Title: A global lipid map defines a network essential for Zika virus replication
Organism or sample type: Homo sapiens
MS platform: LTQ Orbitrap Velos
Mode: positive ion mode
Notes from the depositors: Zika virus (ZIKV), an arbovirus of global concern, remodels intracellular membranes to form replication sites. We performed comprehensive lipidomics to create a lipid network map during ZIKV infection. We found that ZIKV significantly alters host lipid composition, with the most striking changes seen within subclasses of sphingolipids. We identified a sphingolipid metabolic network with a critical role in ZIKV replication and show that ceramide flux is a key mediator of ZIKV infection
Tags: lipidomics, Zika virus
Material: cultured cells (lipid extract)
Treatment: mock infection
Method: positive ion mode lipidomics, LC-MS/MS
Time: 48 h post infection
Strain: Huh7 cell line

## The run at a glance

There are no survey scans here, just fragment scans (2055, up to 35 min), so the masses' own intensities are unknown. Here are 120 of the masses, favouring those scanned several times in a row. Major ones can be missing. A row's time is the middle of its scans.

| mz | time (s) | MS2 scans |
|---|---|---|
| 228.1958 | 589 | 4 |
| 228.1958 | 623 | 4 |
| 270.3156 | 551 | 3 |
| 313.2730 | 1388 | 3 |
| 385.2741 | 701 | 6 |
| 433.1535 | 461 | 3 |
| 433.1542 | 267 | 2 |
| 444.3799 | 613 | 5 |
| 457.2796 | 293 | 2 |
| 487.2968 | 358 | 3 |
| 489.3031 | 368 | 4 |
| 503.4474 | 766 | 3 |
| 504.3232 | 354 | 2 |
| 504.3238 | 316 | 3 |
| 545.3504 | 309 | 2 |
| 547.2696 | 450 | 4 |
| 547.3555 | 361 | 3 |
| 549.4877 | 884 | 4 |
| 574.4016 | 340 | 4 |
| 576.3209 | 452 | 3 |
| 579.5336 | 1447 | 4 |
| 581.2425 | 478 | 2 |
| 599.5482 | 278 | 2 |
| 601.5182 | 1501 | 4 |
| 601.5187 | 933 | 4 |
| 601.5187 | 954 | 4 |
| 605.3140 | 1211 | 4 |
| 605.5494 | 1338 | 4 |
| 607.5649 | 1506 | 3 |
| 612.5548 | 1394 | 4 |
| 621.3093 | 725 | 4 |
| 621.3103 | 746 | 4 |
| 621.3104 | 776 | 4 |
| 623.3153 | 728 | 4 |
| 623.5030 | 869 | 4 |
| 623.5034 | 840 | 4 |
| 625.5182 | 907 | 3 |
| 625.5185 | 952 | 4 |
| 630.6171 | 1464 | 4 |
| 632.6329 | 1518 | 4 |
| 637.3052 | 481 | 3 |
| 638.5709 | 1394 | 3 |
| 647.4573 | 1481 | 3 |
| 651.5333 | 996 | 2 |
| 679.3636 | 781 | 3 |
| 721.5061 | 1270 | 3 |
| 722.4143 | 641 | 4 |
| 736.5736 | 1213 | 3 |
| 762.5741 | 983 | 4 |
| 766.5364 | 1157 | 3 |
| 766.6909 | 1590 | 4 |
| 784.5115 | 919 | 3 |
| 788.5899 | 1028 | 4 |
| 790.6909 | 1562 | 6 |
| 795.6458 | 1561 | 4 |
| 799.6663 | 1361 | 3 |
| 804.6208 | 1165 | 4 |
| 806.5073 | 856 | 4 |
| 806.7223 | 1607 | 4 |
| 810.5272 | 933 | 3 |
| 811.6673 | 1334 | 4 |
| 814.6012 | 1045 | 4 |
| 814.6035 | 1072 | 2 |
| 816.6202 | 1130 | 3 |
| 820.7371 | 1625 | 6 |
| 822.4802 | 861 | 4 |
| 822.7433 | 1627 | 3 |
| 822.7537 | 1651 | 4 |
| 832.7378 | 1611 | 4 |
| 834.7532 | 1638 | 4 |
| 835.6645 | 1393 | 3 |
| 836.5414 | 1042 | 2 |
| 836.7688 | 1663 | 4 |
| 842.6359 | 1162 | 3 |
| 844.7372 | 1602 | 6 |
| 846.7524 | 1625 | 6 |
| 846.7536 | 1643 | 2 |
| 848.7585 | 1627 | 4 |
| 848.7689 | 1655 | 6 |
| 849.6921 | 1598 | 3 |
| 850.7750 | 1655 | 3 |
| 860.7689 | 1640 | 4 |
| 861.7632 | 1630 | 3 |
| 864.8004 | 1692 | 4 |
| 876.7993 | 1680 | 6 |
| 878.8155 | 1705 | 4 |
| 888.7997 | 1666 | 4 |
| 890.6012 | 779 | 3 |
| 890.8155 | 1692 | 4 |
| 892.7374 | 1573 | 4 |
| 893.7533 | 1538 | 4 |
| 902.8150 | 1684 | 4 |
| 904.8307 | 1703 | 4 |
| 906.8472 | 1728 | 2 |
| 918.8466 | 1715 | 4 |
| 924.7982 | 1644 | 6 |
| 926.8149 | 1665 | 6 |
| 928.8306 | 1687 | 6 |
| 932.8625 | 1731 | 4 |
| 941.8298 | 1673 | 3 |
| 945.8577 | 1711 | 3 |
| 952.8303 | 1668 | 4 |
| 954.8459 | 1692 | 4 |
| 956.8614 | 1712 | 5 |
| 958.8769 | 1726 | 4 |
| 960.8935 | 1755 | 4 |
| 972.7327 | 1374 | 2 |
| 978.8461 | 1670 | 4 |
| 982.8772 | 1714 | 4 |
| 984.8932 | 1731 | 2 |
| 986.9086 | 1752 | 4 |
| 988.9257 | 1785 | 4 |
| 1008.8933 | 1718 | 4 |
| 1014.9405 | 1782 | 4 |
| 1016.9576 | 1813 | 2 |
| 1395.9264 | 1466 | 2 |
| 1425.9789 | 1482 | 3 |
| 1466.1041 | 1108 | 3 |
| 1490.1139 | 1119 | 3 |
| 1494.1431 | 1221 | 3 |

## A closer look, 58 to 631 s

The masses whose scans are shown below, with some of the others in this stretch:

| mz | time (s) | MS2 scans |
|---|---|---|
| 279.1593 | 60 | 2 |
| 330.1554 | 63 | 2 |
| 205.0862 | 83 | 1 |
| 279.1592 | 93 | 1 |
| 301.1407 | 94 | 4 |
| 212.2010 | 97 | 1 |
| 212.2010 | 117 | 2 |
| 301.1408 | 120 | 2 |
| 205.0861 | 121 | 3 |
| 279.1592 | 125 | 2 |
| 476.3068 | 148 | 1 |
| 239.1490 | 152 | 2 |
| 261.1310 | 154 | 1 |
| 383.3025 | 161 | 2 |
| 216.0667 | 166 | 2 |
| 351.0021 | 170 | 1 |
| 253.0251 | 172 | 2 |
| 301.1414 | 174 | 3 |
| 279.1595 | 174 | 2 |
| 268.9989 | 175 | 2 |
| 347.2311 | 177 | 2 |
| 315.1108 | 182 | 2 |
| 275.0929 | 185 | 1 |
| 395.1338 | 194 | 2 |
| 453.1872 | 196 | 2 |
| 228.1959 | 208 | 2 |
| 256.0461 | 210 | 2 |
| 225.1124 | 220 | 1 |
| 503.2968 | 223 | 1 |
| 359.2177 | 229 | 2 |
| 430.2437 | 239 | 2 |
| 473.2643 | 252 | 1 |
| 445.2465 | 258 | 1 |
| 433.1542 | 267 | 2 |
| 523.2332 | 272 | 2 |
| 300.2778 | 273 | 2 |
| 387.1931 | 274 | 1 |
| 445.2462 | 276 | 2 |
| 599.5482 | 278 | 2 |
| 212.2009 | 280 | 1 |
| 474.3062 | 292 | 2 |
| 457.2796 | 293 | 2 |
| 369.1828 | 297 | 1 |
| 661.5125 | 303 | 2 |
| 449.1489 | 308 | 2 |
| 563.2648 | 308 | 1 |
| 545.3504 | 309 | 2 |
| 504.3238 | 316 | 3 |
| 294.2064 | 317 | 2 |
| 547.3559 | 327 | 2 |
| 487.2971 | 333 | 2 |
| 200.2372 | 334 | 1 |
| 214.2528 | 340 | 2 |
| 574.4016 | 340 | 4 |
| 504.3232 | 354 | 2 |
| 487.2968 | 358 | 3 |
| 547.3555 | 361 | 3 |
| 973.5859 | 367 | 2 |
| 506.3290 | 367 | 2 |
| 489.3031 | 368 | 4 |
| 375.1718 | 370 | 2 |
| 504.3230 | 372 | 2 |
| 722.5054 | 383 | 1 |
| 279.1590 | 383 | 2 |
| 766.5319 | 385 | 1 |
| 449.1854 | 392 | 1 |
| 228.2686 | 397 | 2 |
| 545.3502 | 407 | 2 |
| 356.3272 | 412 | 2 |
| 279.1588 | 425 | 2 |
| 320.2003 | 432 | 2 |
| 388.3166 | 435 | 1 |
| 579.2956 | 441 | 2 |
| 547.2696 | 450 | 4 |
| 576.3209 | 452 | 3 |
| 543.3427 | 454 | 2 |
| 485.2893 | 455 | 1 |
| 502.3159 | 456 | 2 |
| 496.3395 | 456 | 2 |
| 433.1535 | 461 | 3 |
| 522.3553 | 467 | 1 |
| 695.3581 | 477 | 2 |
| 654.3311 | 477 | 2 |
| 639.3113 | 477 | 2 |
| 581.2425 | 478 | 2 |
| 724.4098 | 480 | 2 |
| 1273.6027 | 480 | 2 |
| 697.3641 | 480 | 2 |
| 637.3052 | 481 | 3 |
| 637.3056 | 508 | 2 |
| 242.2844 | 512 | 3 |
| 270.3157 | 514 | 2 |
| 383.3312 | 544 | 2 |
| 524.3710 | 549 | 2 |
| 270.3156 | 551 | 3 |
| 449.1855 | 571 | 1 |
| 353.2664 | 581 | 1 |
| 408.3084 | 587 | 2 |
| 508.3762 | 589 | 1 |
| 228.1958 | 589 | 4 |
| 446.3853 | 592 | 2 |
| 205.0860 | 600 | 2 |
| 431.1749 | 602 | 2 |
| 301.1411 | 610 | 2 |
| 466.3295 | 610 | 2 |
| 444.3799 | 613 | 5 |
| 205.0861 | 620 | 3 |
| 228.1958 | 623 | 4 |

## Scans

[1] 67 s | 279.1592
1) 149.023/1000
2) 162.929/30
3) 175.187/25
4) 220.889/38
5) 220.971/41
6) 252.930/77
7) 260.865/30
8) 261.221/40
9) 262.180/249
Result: C16H23O4+; most likely C16H22O4 as [M+H]+. No structure assigned. Confidence 0.91. Class: Benzene and substituted derivatives. A better scan would help confirm this.
Peaks:
149.023: C8H5O3+

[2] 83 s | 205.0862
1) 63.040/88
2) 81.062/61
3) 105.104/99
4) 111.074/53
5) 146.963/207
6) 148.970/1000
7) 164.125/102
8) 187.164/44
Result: Likely inorganic or metal-containing ion. A better scan would help confirm this. Confidence 0.78.

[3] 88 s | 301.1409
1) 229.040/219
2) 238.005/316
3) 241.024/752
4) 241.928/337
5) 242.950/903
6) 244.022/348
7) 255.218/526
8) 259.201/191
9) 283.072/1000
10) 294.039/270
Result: Best ion formula, uncertain: C16H22NaO4+. A better scan would help confirm this. Much of the strong signal is not assigned to this ion.

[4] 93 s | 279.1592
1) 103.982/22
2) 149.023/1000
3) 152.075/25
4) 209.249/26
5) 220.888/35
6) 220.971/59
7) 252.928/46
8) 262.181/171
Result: C16H23O4+; most likely C16H22O4 as [M+H]+. No structure assigned. A better scan would help confirm this. Confidence 0.90.
Peaks:
149.023: C8H5O3+

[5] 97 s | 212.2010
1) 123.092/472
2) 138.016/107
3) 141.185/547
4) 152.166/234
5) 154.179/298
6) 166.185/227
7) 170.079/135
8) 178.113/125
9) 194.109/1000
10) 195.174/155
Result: Best ion formula, uncertain: C13H26NO+. A better scan would help confirm this. Much of the strong signal is not assigned to this ion.

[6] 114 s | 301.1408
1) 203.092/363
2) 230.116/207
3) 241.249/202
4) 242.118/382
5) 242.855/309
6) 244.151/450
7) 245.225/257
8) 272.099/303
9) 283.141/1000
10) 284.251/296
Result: The ion is C16H22NaO4+. This ion alone may not settle the call. Much of the strong signal is not assigned to this ion.

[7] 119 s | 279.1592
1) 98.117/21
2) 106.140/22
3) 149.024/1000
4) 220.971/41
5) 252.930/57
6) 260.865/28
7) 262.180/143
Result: The ion is C16H23O4+. Confidence 0.93. Class: Benzene and substituted derivatives. A better scan would help confirm this.
Peaks:
149.024: C8H5O3+
Structure candidates for C16H22O4 [M+H]+, most likely first:
0.20 Dibutyl phthalate, CCCCOC(=O)c1ccccc1C(=O)OCCCC
0.05 Diisobutyl phthalate, CC(C)COC(=O)c1ccccc1C(=O)OCC(C)C
0.04 Octyl hydrogen phthalate, CCCCCCCCOC(=O)c1ccccc1C(=O)O
0.71 something else

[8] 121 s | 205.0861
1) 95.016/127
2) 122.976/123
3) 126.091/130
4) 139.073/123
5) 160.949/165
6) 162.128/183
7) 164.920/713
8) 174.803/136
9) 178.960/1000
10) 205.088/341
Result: Likely inorganic or metal-containing ion. Confidence 0.80.

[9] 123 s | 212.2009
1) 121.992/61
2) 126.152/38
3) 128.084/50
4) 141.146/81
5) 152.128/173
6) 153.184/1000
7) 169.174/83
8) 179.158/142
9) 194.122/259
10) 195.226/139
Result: Best ion formula, uncertain: C13H26NO+. A better scan would help confirm this. Much of the strong signal is not assigned to this ion.

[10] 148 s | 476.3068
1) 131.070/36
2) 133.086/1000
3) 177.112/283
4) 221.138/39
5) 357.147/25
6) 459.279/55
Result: [M+NH4]+ of C20H42O11, probably decaethylene glycol, OCCOCCOCCOCCOCCOCCOCCOCCOCCOCCO. Confidence 0.90. Class: Organooxygen compounds.
Peaks:
133.086: C6H13O3+ (piece *CCOCCOCCO)
177.112: C8H17O4+ (piece *CCOCCOCCOCCO)
459.279: C20H43O11+
Structure candidates for C20H42O11 [M+NH4]+, most likely first:
0.90 decaethylene glycol, OCCOCCOCCOCCOCCOCCOCCOCCOCCOCCO
0.10 something else

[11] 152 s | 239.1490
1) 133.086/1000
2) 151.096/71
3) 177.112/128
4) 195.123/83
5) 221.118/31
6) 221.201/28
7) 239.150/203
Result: pentaethylene glycol, OCCOCCOCCOCCOCCO; C10H22O6, [M+H]+. No standard was run. Confidence 0.93.
Peaks:
133.086: C6H13O3+ (piece *CCOCCOCCO)
151.096: C6H15O4+ (piece *OCCOCCOCCO)
177.112: C8H17O4+ (piece *CCOCCOCCOCCO)
195.123: C8H19O5+
239.150: precursor
Structure candidates for C10H22O6 [M+H]+, most likely first:
0.93 pentaethylene glycol, OCCOCCOCCOCCOCCO
0.07 something else

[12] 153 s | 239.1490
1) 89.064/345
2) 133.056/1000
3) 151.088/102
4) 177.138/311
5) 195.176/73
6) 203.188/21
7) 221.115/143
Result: The ion is C10H23O6+. A better scan would help confirm this. Much of the strong signal is not assigned to this ion.

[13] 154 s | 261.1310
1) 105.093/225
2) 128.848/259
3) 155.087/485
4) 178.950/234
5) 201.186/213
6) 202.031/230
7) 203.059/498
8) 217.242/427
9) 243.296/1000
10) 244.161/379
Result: Elutes with scan 11, and the two masses fit one molecule, C10H22O6, as [M+H]+ there and [M+Na]+ here. That would make the ion C10H22NaO6+.

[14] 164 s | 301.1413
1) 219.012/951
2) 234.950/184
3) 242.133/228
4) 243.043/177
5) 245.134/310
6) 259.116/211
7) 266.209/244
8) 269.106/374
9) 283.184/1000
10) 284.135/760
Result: Best ion formula, uncertain: C16H22NaO4+. This ion alone may not settle the call.

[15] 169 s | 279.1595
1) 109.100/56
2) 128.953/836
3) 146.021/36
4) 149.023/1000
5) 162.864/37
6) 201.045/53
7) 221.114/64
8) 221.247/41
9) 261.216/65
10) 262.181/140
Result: C16H23O4+; most likely C16H22O4 as [M+H]+. No structure assigned. A better scan would help confirm this. Confidence 0.83.
Peaks:
149.023: C8H5O3+
Structure candidates for C16H22O4 [M+H]+, most likely first:
0.29 Dibutyl phthalate, CCCCOC(=O)c1ccccc1C(=O)OCCCC
0.09 Diisobutyl phthalate, CC(C)COC(=O)c1ccccc1C(=O)OCC(C)C
0.06 MEHP, CCCCC(CC)COC(=O)c1ccccc1C(=O)O
0.04 Octyl hydrogen phthalate, CCCCCCCCOC(=O)c1ccccc1C(=O)O
0.52 something else

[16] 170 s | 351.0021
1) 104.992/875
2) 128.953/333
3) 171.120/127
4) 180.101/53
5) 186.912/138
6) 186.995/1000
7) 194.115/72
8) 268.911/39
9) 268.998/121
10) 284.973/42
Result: Likely salt cluster ion: C8H12O8Na5+. Confidence 0.97.

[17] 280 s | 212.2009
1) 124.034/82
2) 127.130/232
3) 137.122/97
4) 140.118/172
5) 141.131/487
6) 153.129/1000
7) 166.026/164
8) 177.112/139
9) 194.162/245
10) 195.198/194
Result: Losses from the precursor: C3H9N to 153.129. By mass alone: 140.118 C7H14N3+.

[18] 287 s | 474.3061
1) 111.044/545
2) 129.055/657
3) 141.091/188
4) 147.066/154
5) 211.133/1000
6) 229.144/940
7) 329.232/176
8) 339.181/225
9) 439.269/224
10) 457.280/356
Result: The ion is C24H44NO8+. Confidence 0.97.
Peaks:
111.044: C6H7O2+
129.055: C6H9O3+
141.091: C8H13O2+
147.066: C6H11O4+
211.133: C12H19O3+
229.144: C12H21O4+
329.232: C18H33O5+
439.269: C24H39O7+
457.280: C24H41O8+

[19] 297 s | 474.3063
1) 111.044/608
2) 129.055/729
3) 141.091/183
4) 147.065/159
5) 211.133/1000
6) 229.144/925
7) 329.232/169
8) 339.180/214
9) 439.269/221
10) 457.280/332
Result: The ion is C24H44NO8+. Confidence 0.97.
Peaks:
111.044: C6H7O2+
129.055: C6H9O3+
141.091: C8H13O2+
147.065: C6H11O4+
211.133: C12H19O3+
229.144: C12H21O4+
329.232: C18H33O5+
439.269: C24H39O7+
457.280: C24H41O8+

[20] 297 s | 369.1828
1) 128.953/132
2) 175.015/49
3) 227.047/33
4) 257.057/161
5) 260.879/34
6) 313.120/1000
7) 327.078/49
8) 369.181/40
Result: Losses from the precursor: C4H8 to 313.120. Formula candidates: C19H30O5P+, score 0.13.

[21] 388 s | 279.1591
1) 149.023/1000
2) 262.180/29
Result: C16H23O4+; most likely C16H22O4 as [M+H]+. No structure assigned. Confidence 0.95. Class: Benzene and substituted derivatives.
Peaks:
149.023: C8H5O3+

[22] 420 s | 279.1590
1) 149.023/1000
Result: C16H23O4+; most likely C16H22O4 as [M+H]+. No structure assigned. Confidence 0.92. Class: Benzene and substituted derivatives.
Peaks:
149.023: C8H5O3+
Structure candidates for C16H22O4 [M+H]+, most likely first:
0.29 Dibutyl phthalate, CCCCOC(=O)c1ccccc1C(=O)OCCCC
0.07 Diisobutyl phthalate, CC(C)COC(=O)c1ccccc1C(=O)OCC(C)C
0.06 Octyl hydrogen phthalate, CCCCCCCCOC(=O)c1ccccc1C(=O)O
0.58 something else

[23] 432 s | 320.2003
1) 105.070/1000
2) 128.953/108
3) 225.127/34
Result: C22H26NO+; most likely C22H22O as [M+NH4]+. No structure assigned. Confidence 0.94.
Peaks:
105.070: C8H9+
Structure candidates for C22H22O [M+NH4]+, most likely first:
0.16 3,4-bis(1-phenylethyl)phenol, CC(c1ccccc1)c1ccc(O)cc1C(C)c1ccccc1
0.06 3,5-bis(1-phenylethyl)phenol, CC(c1ccccc1)c1cc(O)cc(C(C)c2ccccc2)c1
0.78 something else

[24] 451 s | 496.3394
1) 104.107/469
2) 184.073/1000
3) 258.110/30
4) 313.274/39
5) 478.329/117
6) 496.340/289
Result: LPC 16:0, C24H50NO7P, [M+H]+; lysophosphatidylcholine by its class-specific fragments.
Peaks:
104.107: C5H14NO+
184.073: C5H15NO4P+
478.329: C24H49NO6P+
496.340: precursor

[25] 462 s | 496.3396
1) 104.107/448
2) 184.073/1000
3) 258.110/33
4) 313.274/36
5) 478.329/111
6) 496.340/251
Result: LPC 16:0, C24H50NO7P, [M+H]+; lysophosphatidylcholine by its class-specific fragments.
Peaks:
104.107: C5H14NO+
184.073: C5H15NO4P+
478.329: C24H49NO6P+
496.340: precursor

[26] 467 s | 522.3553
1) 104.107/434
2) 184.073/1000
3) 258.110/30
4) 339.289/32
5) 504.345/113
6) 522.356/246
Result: LPC 18:1, C26H52NO7P, [M+H]+; lysophosphatidylcholine by its class-specific fragments. Double-bond position and branching are not determined.
Peaks:
104.107: C5H14NO+
184.073: C5H15NO4P+
504.345: C26H51NO6P+
522.356: precursor

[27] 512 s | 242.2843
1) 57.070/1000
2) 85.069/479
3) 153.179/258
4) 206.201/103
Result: The ion is C16H36N+. Confidence 1.00. Class: Organonitrogen compounds.
Peaks:
57.070: C4H9+

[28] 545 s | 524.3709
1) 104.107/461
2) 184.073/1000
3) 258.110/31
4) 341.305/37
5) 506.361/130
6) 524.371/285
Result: Lipid: LPC 18:0 (C26H54NO7P, [M+H]+).
Peaks:
104.107: C5H14NO+
184.073: C5H15NO4P+
506.361: C26H53NO6P+
524.371: precursor

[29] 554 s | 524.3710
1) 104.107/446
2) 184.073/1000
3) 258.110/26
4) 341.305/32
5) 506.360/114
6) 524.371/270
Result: Level 3: LPC 18:0 | C26H54NO7P | [M+H]+.
Peaks:
104.107: C5H14NO+
184.073: C5H15NO4P+
506.360: C26H53NO6P+
524.371: precursor

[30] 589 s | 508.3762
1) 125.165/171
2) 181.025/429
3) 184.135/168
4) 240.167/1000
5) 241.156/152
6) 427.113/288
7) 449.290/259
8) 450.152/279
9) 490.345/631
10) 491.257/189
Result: Best ion formula, uncertain: C26H55NO6P+. A better scan would help confirm this.

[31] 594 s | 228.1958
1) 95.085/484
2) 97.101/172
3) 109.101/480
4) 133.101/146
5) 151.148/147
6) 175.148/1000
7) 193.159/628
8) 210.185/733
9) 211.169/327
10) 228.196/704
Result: The ion is C13H26NO2+. Confidence 1.00. Class: Fatty Acyls.
Peaks:
95.085: C7H11+
97.101: C7H13+
109.101: C8H13+
133.101: C10H13+
151.148: C11H19+
175.148: C13H19+
193.159: C13H21O+
210.185: C13H24NO+
211.169: C13H23O2+
228.196: precursor

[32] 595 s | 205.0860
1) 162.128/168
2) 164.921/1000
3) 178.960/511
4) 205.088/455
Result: Likely inorganic or metal-containing ion. A better scan would help confirm this. Confidence 0.78.

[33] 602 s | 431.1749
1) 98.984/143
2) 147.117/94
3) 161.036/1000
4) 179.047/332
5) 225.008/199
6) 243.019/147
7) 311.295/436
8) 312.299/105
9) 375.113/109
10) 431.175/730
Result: Best ion formula, uncertain: C20H33O6P2+. Confidence 0.52.
Peaks:
147.117: C11H15+
161.036: C6H10O3P+
225.008: C6H11O5P2+
243.019: C6H13O6P2+
375.113: C16H25O6P2+
431.175: precursor
Structure candidates for C20H32O6P2 [M+H]+, most likely first:
0.18 COP1OCC2(CO1)COP(Oc1ccc(C(C)(C)C)cc1C(C)(C)C)OC2 (in silico)
0.82 something else

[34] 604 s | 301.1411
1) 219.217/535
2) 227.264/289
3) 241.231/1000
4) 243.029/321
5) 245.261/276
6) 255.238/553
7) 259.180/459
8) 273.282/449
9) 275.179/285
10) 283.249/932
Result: The ion is C16H22NaO4+. This ion alone may not settle the call. Much of the strong signal is not assigned to this ion.

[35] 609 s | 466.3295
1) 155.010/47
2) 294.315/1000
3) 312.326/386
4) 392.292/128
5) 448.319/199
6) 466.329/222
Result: C23H49NO6P+; most likely C23H48NO6P as [M+H]+. No structure assigned. Confidence 0.98.
Peaks:
155.010: C3H8O5P+
294.315: C20H40N+
312.326: C20H42NO+
392.292: C20H43NO4P+
448.319: C23H47NO5P+
466.329: precursor

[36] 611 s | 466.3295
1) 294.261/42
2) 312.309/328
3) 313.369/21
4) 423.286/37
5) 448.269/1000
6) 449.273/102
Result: The ion is C23H49NO6P+. A better scan would help confirm this. Much of the strong signal is not assigned to this ion.

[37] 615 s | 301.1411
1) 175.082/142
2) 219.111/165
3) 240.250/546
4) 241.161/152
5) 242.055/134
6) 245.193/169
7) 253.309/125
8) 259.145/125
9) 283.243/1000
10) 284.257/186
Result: Best ion formula, uncertain: C16H22NaO4+. This ion alone may not settle the call. Much of the strong signal is not assigned to this ion.

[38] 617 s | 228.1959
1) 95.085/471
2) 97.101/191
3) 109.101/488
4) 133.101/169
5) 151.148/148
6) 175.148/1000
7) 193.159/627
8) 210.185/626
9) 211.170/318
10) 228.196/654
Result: The ion is C13H26NO2+. Confidence 1.00. Class: Fatty Acyls.
Peaks:
95.085: C7H11+
97.101: C7H13+
109.101: C8H13+
133.101: C10H13+
151.148: C11H19+
175.148: C13H19+
193.159: C13H21O+
210.185: C13H24NO+
211.170: C13H23O2+
228.196: precursor

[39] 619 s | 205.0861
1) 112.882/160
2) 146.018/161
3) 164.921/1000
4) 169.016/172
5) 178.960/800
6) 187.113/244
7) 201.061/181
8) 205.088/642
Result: Likely inorganic or metal-containing ion. A better scan would help confirm this. Confidence 0.78.

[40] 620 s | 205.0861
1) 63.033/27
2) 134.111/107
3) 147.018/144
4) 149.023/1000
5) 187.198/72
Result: Best ion formula, uncertain: C12H13O3+. Confidence 0.55.
Peaks:
149.023: C8H5O3+
Structure candidates for C12H14O4 [M+H-H2O]+, most likely first:
0.10 Monobutyl phthalate, CCCCOC(=O)c1ccccc1C(=O)O
0.90 something else

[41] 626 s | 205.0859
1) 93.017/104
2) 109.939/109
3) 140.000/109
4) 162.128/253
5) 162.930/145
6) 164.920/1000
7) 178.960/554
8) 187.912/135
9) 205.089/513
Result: Likely inorganic or metal-containing ion. Confidence 0.80.

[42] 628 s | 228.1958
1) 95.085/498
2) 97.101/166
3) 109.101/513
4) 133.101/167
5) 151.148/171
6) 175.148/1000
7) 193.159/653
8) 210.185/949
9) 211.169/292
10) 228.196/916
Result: The ion is C13H26NO2+. Confidence 1.00. Class: Fatty Acyls.
Peaks:
95.085: C7H11+
97.101: C7H13+
109.101: C8H13+
133.101: C10H13+
151.148: C11H19+
175.148: C13H19+
193.159: C13H21O+
210.185: C13H24NO+
211.169: C13H23O2+
228.196: precursor

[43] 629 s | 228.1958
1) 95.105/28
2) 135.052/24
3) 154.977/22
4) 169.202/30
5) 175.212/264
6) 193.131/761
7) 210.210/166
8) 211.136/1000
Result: The ion is C13H26NO2+. A better scan would help confirm this. Much of the strong signal is not assigned to this ion.

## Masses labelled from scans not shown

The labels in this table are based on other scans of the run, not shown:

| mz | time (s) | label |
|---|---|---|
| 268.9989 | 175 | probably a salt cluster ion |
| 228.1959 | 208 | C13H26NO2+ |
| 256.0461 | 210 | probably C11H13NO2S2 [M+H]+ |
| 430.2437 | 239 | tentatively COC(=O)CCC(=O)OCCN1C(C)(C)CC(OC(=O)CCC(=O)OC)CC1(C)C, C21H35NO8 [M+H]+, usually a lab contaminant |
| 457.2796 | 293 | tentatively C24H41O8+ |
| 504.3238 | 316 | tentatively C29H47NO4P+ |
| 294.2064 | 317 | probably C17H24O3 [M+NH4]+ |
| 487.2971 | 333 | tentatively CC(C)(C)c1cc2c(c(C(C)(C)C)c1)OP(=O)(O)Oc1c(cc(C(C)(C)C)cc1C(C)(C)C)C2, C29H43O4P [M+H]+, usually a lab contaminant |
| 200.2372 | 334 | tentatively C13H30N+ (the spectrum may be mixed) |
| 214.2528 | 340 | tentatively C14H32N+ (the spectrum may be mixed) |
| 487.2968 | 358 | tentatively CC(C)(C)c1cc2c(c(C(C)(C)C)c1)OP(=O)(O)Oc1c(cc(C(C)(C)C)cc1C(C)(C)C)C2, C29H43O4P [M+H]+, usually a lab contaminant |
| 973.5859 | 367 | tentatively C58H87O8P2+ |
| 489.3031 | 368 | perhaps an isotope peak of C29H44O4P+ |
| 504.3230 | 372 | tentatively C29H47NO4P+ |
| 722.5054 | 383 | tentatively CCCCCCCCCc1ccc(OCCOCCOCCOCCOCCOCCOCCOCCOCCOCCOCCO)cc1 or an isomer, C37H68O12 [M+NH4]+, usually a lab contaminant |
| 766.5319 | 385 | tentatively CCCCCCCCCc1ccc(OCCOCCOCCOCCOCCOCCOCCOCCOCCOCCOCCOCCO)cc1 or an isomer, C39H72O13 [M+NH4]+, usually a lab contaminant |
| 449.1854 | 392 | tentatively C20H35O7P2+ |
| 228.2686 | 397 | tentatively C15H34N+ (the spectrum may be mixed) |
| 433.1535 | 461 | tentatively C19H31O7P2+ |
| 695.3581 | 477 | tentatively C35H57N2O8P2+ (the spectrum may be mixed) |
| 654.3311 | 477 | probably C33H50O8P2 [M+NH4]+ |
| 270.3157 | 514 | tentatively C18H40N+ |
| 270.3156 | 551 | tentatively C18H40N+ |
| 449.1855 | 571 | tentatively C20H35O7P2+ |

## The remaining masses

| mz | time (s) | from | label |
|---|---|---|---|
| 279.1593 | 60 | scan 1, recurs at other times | probably C16H22O4 [M+H]+ (perhaps background, or a peak's tail) |
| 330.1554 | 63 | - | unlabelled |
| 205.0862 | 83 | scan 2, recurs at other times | probably an inorganic or metal-containing ion (perhaps background, or a peak's tail) |
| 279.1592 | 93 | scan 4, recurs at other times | probably C16H22O4 [M+H]+ (perhaps background, or a peak's tail) |
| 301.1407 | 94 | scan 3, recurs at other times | tentatively C16H22NaO4+ (the spectrum may be mixed) (perhaps background, or a peak's tail) |
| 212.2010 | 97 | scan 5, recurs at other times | tentatively C13H26NO+ (the spectrum may be mixed) (perhaps background, or a peak's tail) |
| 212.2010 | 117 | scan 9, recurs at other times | tentatively C13H26NO+ (the spectrum may be mixed) (perhaps background, or a peak's tail) |
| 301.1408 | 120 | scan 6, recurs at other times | probably C16H22NaO4+ (the spectrum may be mixed) (perhaps background, or a peak's tail) |
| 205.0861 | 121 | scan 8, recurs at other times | probably an inorganic or metal-containing ion (perhaps background, or a peak's tail) |
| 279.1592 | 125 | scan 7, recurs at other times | probably C16H23O4+ (perhaps background, or a peak's tail) |
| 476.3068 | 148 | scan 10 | likely decaethylene glycol, C20H42O11 [M+NH4]+, usually a lab contaminant |
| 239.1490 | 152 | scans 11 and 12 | pentaethylene glycol, C10H22O6 [M+H]+, usually a lab contaminant |
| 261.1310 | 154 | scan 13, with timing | probably [M+Na]+ of the molecule that gives 239.1490 (pentaethylene glycol), usually a lab contaminant |
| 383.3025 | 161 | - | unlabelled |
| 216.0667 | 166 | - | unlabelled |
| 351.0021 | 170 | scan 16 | probably a salt cluster ion |
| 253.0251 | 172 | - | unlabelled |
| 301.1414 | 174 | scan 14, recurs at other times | tentatively C16H22NaO4+ (perhaps background, or a peak's tail) |
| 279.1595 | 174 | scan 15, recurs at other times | probably C16H22O4 [M+H]+ (perhaps background, or a peak's tail) |
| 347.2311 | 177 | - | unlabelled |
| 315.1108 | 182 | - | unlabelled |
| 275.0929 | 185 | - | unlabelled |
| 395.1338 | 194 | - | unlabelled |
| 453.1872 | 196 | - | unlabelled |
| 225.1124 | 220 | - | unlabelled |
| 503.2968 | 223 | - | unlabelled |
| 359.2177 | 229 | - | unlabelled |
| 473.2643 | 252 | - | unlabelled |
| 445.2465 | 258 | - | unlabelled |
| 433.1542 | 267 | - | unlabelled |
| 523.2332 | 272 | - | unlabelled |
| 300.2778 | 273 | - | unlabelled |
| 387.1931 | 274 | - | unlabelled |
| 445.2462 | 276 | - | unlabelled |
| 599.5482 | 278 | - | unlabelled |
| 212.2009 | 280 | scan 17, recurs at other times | unlabelled (perhaps background, or a peak's tail) |
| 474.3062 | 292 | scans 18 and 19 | C24H44NO8+ |
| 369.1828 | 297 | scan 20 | unlabelled |
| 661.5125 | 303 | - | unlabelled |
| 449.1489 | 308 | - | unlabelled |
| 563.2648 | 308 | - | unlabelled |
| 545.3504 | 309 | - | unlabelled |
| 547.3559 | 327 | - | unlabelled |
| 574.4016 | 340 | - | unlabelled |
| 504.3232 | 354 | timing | probably [M+NH4]+ of the molecule that gives 487.2968 (C29H43O4P), usually a lab contaminant |
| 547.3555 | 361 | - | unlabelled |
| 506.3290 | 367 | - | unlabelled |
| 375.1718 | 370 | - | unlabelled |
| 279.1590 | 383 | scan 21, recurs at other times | probably C16H22O4 [M+H]+ (perhaps background, or a peak's tail) |
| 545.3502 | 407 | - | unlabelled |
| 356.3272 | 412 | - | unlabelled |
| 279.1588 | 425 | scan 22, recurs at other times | probably C16H22O4 [M+H]+ (perhaps background, or a peak's tail) |
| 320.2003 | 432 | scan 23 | probably C22H22O [M+NH4]+ |
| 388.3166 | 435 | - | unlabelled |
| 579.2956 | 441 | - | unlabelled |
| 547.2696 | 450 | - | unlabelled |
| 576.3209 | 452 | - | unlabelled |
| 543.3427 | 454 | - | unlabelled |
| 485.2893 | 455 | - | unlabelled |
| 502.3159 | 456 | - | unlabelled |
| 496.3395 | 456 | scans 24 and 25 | LPC 16:0, C24H50NO7P [M+H]+ |
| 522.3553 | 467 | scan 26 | LPC 18:1, C26H52NO7P [M+H]+ |
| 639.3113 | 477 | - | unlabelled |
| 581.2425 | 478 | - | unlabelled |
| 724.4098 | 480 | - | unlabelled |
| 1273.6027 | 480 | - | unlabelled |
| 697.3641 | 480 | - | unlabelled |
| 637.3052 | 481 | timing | probably [M+H]+ of the molecule that gives 654.3311 (C33H50O8P2) |
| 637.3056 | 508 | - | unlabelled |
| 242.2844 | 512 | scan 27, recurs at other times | C16H36N+ (perhaps background, or a peak's tail) |
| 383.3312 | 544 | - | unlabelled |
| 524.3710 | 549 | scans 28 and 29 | LPC 18:0, C26H54NO7P [M+H]+ |
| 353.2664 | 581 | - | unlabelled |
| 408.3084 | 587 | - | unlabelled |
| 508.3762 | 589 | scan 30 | tentatively C26H55NO6P+ |
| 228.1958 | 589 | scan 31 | C13H26NO2+ |
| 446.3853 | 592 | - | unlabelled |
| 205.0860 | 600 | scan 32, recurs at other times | probably an inorganic or metal-containing ion (perhaps background, or a peak's tail) |
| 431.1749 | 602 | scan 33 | tentatively C20H33O6P2+ |
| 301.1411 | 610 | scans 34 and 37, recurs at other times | probably C16H22NaO4+ (the spectrum may be mixed) (perhaps background, or a peak's tail) |
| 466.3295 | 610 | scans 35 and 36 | probably C23H48NO6P [M+H]+ |
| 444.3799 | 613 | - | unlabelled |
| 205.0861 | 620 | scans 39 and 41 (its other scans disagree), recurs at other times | probably an inorganic or metal-containing ion (perhaps background, or a peak's tail) |
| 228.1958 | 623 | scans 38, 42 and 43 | C13H26NO2+ |

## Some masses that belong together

- At 152 s, 2 masses probably come from one molecule, pentaethylene glycol (C10H22O6), usually a lab contaminant: 239.1490 [M+H]+ and 261.1310 [M+Na]+.
- At 358 s, 2 masses probably come from one molecule, tentatively CC(C)(C)c1cc2c(c(C(C)(C)C)c1)OP(=O)(O)Oc1c(cc(C(C)(C)C)cc1C(C)(C)C)C2 (C29H43O4P), usually a lab contaminant: 487.2968 [M+H]+ and 504.3232 [M+NH4]+.
- At 477 s, 2 masses probably come from one molecule, C33H50O8P2: 654.3311 [M+NH4]+ and 637.3052 [M+H]+.